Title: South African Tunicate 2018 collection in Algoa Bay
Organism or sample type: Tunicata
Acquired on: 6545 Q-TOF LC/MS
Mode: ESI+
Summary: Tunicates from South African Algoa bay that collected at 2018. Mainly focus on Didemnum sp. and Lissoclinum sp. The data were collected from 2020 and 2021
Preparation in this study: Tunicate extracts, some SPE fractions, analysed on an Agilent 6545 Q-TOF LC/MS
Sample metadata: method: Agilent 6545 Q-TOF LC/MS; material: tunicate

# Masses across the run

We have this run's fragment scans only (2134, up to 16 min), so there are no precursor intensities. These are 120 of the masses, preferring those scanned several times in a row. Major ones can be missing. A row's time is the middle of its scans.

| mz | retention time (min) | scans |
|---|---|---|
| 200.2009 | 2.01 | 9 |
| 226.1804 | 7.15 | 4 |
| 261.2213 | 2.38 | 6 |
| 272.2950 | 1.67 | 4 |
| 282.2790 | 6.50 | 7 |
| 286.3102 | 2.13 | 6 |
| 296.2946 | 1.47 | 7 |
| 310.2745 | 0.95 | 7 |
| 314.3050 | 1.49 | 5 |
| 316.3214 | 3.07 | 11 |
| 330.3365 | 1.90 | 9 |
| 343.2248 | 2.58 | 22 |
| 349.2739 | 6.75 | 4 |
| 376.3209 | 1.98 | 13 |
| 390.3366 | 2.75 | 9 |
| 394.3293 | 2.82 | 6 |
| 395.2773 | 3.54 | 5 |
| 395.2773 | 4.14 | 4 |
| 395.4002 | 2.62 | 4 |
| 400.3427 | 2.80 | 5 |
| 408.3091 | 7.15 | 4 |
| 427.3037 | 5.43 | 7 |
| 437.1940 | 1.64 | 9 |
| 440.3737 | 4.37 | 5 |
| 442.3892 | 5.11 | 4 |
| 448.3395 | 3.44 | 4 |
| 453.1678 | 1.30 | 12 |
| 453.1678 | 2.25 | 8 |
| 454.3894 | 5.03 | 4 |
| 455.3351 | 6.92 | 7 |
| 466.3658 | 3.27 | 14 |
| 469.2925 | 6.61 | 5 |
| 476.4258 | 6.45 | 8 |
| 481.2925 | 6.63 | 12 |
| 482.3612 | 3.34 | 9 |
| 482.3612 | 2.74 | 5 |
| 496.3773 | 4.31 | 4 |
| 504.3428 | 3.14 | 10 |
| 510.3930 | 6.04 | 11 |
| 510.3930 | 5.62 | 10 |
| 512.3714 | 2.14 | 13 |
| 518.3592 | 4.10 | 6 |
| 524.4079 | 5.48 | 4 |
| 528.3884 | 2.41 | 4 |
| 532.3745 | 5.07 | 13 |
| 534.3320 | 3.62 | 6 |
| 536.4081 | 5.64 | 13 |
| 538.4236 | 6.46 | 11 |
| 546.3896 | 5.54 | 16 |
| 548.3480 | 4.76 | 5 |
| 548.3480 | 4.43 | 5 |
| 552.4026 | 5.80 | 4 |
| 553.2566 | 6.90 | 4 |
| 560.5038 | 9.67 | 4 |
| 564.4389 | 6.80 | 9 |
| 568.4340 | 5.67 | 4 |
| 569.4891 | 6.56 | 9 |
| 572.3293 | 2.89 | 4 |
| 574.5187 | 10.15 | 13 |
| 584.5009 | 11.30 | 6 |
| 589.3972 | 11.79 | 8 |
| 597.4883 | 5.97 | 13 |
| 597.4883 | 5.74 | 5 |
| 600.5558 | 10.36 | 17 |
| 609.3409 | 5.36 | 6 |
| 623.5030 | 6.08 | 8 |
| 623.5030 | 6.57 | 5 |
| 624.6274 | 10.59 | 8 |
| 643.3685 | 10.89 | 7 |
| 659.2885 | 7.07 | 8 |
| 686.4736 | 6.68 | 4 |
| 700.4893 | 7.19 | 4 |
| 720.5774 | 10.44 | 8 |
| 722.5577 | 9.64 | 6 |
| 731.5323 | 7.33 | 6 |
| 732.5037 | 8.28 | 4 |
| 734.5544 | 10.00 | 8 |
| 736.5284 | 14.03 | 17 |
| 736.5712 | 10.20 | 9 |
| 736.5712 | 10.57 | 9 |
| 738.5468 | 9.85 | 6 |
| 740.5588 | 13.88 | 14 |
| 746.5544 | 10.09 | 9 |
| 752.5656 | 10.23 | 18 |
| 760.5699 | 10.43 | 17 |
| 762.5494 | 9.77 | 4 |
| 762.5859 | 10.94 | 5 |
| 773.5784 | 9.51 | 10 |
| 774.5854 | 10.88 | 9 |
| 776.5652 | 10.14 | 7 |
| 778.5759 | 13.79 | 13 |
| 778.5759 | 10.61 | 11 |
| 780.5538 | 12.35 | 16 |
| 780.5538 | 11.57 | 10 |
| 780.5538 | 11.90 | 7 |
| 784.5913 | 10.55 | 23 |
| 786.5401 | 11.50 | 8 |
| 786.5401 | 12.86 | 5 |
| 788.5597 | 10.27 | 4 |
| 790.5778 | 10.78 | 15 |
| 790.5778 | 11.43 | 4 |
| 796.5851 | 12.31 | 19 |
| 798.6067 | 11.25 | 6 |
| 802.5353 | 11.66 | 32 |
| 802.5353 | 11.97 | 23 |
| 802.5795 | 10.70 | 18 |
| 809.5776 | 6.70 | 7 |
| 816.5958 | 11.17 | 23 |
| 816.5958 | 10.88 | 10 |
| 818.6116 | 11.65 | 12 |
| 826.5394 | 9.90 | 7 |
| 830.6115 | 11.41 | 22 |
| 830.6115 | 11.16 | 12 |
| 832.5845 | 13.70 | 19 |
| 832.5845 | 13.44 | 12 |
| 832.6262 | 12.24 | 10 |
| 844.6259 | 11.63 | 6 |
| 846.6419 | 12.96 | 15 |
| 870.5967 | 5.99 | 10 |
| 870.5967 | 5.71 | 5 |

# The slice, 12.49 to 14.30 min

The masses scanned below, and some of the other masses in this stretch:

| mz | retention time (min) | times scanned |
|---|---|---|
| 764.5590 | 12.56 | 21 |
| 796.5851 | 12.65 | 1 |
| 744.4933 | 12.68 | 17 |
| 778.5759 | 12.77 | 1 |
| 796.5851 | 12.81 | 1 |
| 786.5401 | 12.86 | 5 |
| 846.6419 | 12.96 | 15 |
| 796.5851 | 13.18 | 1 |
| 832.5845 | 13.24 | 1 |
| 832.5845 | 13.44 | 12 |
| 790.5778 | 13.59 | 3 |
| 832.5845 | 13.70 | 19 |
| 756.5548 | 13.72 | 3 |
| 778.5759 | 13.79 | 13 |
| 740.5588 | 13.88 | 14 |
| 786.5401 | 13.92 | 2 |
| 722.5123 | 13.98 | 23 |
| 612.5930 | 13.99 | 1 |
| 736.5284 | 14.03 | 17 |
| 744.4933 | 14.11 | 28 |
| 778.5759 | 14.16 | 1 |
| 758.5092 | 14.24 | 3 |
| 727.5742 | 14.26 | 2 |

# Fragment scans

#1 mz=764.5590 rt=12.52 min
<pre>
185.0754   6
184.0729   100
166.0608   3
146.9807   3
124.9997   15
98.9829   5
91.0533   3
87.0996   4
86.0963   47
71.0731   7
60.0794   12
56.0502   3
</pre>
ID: Assigned product ions: 124.9997 C2H6O4P+, 86.0963 C5H12N+. Probably PC O-36:6, C44H78NO7P, as [M+H]+. Confidence 0.89.

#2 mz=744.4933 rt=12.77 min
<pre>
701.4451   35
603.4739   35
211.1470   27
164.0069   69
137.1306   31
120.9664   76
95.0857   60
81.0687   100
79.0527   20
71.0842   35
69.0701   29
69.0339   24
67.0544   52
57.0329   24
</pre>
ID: Losses from the precursor: C2H8NO4P to 603.4739. Tentative composition C41H72NNaO7P+. Confidence 0.83. Likely class: Glycerophospholipids. A better scan would help confirm this.

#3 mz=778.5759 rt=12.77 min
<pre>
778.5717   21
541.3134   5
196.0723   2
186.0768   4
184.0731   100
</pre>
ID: The ion is C45H81NO7P+. Confidence 0.91.

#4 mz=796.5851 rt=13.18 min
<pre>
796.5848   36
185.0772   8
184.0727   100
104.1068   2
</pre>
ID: Tentative composition C45H83NO8P+.

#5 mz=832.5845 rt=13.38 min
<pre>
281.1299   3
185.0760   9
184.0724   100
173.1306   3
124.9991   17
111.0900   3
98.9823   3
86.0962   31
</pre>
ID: phosphatidylcholine; PC 40:7; C48H82NO8P; [M+H]+. Sum composition; the individual chains are not resolved.

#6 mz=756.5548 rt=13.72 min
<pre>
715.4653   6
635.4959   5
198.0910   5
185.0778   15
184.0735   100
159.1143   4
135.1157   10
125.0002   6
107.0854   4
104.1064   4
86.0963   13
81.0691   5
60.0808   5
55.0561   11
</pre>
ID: Fragment formulas: 198.0910 C13H12NO+, 125.0002 C2H6O4P+, 104.1064 C5H14NO+, 86.0963 C5H12N+, 81.0691 C6H9+, 60.0808 C3H10N+. Level 3: PC 34:3 | C42H78NO8P | [M+H]+.

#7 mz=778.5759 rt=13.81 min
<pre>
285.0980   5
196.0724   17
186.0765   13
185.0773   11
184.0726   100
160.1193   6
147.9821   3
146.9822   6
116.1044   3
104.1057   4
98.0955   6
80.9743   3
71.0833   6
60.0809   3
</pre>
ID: Likely formula C45H80NO7P ([M+H]+, ion C45H81NO7P+). Confidence 0.86.

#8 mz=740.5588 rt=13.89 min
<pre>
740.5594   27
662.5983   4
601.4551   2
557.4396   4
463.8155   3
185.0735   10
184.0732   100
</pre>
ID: ether phosphatidylcholine; PC O-34:4; C42H78NO7P; [M+H]+. Sum composition; the individual chains are not resolved.

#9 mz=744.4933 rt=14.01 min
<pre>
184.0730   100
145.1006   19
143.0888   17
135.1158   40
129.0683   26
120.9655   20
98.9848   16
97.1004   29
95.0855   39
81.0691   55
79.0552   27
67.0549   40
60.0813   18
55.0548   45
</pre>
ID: The ion is C41H72NNaO7P+. Confidence 0.95. Likely class: Glycerophospholipids. A better scan would help confirm this.

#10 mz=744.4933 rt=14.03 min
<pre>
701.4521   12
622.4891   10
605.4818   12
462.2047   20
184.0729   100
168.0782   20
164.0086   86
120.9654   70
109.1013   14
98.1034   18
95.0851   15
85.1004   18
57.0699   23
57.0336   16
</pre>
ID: Assigned product ions: 164.0086 C2H8NNaO4P+, 109.1013 C8H13+, 95.0851 C7H11+, 85.1004 C6H13+, 57.0699 C4H9+, 57.0336 C3H5O+. Tentative composition C41H72NNaO7P+. Confidence 0.58.

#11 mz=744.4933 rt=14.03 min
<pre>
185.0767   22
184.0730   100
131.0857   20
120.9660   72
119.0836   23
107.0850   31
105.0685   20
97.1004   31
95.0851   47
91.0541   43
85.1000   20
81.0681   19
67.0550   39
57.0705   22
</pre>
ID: The ion is C41H72NNaO7P+. Confidence 0.96. Likely class: Glycerophospholipids. A better scan would help confirm this.

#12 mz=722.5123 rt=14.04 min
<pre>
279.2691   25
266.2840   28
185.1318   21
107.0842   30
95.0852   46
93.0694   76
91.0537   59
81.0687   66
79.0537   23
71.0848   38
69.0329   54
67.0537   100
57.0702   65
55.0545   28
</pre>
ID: Tentative composition C41H73NO7P+. Confidence 0.77. Likely class: Glycerophospholipids.

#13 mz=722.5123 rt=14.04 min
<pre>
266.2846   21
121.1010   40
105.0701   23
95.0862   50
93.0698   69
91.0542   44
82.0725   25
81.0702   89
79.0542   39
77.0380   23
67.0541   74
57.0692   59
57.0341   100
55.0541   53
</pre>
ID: The ion is C41H73NO7P+. Confidence 0.98. Likely class: Glycerophospholipids. A better scan would help confirm this.

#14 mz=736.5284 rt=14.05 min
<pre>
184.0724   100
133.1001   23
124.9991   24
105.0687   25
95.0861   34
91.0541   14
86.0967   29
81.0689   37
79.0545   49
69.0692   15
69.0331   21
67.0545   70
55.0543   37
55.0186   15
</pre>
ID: Tentative composition C42H75NO7P+. Confidence 0.82. Likely class: Glycerophospholipids. A better scan would help confirm this.

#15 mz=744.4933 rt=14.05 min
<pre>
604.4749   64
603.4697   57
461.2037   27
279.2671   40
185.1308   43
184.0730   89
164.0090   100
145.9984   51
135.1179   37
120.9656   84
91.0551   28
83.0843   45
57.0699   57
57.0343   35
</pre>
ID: The ion is C41H72NNaO7P+. Confidence 0.95. Likely class: Glycerophospholipids. A better scan would help confirm this.

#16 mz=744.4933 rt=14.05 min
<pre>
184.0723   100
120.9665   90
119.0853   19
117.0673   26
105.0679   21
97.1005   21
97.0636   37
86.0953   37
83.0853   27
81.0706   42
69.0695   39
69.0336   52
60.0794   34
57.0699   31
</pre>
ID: The ion is C41H72NNaO7P+. Confidence 0.96. Likely class: Glycerophospholipids. A better scan would help confirm this.

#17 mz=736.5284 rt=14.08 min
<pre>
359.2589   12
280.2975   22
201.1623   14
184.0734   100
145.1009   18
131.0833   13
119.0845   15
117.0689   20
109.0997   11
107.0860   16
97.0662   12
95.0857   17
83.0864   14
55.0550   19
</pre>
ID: ether phosphatidylcholine; PC O-34:6; C42H74NO7P; [M+H]+.

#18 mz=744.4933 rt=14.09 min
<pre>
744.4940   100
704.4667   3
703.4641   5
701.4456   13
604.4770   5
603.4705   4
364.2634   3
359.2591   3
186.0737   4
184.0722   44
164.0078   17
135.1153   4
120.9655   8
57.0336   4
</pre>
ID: Peaks explained: 703.4641 C39H69NaO7P+, 186.0737 C6H13NNaO4+, 164.0078 C2H8NNaO4P+, 57.0336 C3H5O+. Tentative composition C41H72NNaO7P+. Confidence 0.82. Likely class: Glycerophospholipids.

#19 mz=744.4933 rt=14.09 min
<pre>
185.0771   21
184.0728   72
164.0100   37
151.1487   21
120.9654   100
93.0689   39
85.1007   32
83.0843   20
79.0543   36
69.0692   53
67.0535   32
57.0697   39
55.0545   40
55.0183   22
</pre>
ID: The ion is C41H72NNaO7P+. Confidence 0.96. Likely class: Glycerophospholipids. A better scan would help confirm this.

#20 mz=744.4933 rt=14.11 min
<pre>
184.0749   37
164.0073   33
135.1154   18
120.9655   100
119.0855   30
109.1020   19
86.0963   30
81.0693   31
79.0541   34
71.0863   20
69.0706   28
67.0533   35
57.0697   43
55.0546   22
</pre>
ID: The ion is C41H72NNaO7P+. Confidence 0.96. Likely class: Glycerophospholipids. A better scan would help confirm this.

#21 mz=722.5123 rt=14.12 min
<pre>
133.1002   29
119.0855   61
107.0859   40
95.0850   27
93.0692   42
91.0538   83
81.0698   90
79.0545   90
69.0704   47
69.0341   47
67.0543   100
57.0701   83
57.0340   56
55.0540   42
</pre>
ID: Tentative composition C41H73NO7P+. Confidence 0.68.

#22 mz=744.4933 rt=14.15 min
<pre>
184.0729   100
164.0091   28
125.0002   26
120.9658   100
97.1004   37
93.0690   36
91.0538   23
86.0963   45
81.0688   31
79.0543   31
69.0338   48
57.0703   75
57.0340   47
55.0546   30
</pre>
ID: The ion is C41H72NNaO7P+. Confidence 0.96. Likely class: Glycerophospholipids. A better scan would help confirm this.

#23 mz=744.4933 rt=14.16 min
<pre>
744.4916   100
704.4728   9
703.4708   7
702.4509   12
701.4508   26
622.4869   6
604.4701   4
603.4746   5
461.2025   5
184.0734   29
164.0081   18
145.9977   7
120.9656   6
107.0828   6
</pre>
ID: Assigned product ions: 701.4508 C39H67NaO7P+, 164.0081 C2H8NNaO4P+, 145.9977 C2H6NNaO3P+. The ion is C41H72NNaO7P+. Confidence 0.98. Likely class: Glycerophospholipids.

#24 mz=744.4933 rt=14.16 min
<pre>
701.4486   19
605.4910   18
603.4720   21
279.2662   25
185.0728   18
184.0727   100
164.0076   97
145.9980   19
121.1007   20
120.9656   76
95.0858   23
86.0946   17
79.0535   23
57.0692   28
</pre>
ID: The ion is C41H72NNaO7P+. Confidence 0.98. Likely class: Glycerophospholipids.

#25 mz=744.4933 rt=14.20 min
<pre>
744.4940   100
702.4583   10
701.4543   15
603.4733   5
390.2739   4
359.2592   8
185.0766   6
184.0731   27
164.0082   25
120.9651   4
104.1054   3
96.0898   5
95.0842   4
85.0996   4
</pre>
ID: Peaks explained: 701.4543 C39H67NaO7P+, 390.2739 C18H42NNaO4P+, 359.2592 C23H35O3+, 164.0082 C2H8NNaO4P+. The ion is C41H72NNaO7P+. Confidence 0.98.

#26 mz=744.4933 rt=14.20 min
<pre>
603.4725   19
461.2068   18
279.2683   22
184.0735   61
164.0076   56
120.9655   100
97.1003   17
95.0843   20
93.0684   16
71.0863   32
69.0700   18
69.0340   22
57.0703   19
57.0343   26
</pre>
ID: Losses from the precursor: C2H8NO4P to 603.4725. The ion is C41H72NNaO7P+. Confidence 0.98. Likely class: Glycerophospholipids.

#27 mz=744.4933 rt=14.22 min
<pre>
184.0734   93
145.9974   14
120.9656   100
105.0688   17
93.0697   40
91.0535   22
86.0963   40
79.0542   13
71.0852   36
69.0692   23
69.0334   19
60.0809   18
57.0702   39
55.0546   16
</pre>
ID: The ion is C41H72NNaO7P+. A better scan would help confirm this. Confidence 0.96.

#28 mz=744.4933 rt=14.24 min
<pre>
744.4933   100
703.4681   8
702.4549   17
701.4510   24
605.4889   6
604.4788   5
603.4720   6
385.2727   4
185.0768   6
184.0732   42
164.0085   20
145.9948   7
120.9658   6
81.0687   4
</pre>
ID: The ion is C41H72NNaO7P+. Confidence 0.98. Likely class: Glycerophospholipids.

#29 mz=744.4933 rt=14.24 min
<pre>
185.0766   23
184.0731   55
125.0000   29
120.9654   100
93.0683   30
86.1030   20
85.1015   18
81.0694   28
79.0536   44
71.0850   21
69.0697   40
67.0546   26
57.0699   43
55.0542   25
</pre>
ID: The ion is C41H72NNaO7P+. Confidence 0.96. Likely class: Glycerophospholipids. A better scan would help confirm this.

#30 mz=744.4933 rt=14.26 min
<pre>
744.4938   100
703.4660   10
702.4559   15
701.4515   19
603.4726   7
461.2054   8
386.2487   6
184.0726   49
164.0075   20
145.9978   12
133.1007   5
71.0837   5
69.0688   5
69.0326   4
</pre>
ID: Assigned product ions: 701.4515 C39H67NaO7P+, 164.0075 C2H8NNaO4P+, 145.9978 C2H6NNaO3P+. The ion is C41H72NNaO7P+. Confidence 0.98. Likely class: Glycerophospholipids.

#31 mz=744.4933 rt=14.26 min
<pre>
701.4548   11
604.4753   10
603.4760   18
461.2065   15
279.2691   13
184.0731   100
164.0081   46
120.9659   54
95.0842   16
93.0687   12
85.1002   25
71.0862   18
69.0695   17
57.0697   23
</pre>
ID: The ion is C41H72NNaO7P+. Confidence 0.98.

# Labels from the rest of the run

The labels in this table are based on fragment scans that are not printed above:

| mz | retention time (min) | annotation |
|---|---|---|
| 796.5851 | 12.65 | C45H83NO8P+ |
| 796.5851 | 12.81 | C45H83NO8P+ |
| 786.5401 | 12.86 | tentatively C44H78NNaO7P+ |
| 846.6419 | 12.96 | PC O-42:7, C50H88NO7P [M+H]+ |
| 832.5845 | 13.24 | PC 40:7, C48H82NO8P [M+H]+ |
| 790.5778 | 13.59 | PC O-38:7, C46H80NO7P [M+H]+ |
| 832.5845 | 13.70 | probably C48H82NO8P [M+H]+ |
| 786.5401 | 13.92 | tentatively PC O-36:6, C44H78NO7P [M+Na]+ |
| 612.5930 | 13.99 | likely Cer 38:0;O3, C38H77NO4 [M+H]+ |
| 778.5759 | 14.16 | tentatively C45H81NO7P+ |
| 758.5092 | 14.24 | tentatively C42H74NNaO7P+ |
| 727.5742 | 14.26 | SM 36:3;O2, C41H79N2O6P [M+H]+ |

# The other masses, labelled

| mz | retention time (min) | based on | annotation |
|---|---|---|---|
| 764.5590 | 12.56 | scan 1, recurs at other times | likely PC O-36:6, C44H78NO7P [M+H]+ (perhaps background, or a peak's tail) |
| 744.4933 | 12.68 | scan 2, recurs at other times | tentatively C41H72NNaO7P+ (perhaps background, or a peak's tail) |
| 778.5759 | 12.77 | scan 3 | C45H81NO7P+ |
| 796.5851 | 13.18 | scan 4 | tentatively C45H83NO8P+ |
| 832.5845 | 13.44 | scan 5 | PC 40:7, C48H82NO8P [M+H]+ |
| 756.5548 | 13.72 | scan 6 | PC 34:3, C42H78NO8P [M+H]+ |
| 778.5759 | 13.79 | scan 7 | probably C45H80NO7P [M+H]+ |
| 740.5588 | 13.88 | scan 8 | PC O-34:4, C42H78NO7P [M+H]+ |
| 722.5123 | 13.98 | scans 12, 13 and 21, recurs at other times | tentatively C41H73NO7P+ (perhaps background, or a peak's tail) |
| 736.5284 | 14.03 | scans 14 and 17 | PC O-34:6, C42H74NO7P [M+H]+ |
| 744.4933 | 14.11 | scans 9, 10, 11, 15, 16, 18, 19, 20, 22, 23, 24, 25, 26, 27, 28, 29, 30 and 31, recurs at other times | probably C41H72NNaO7P+ (perhaps background, or a peak's tail) |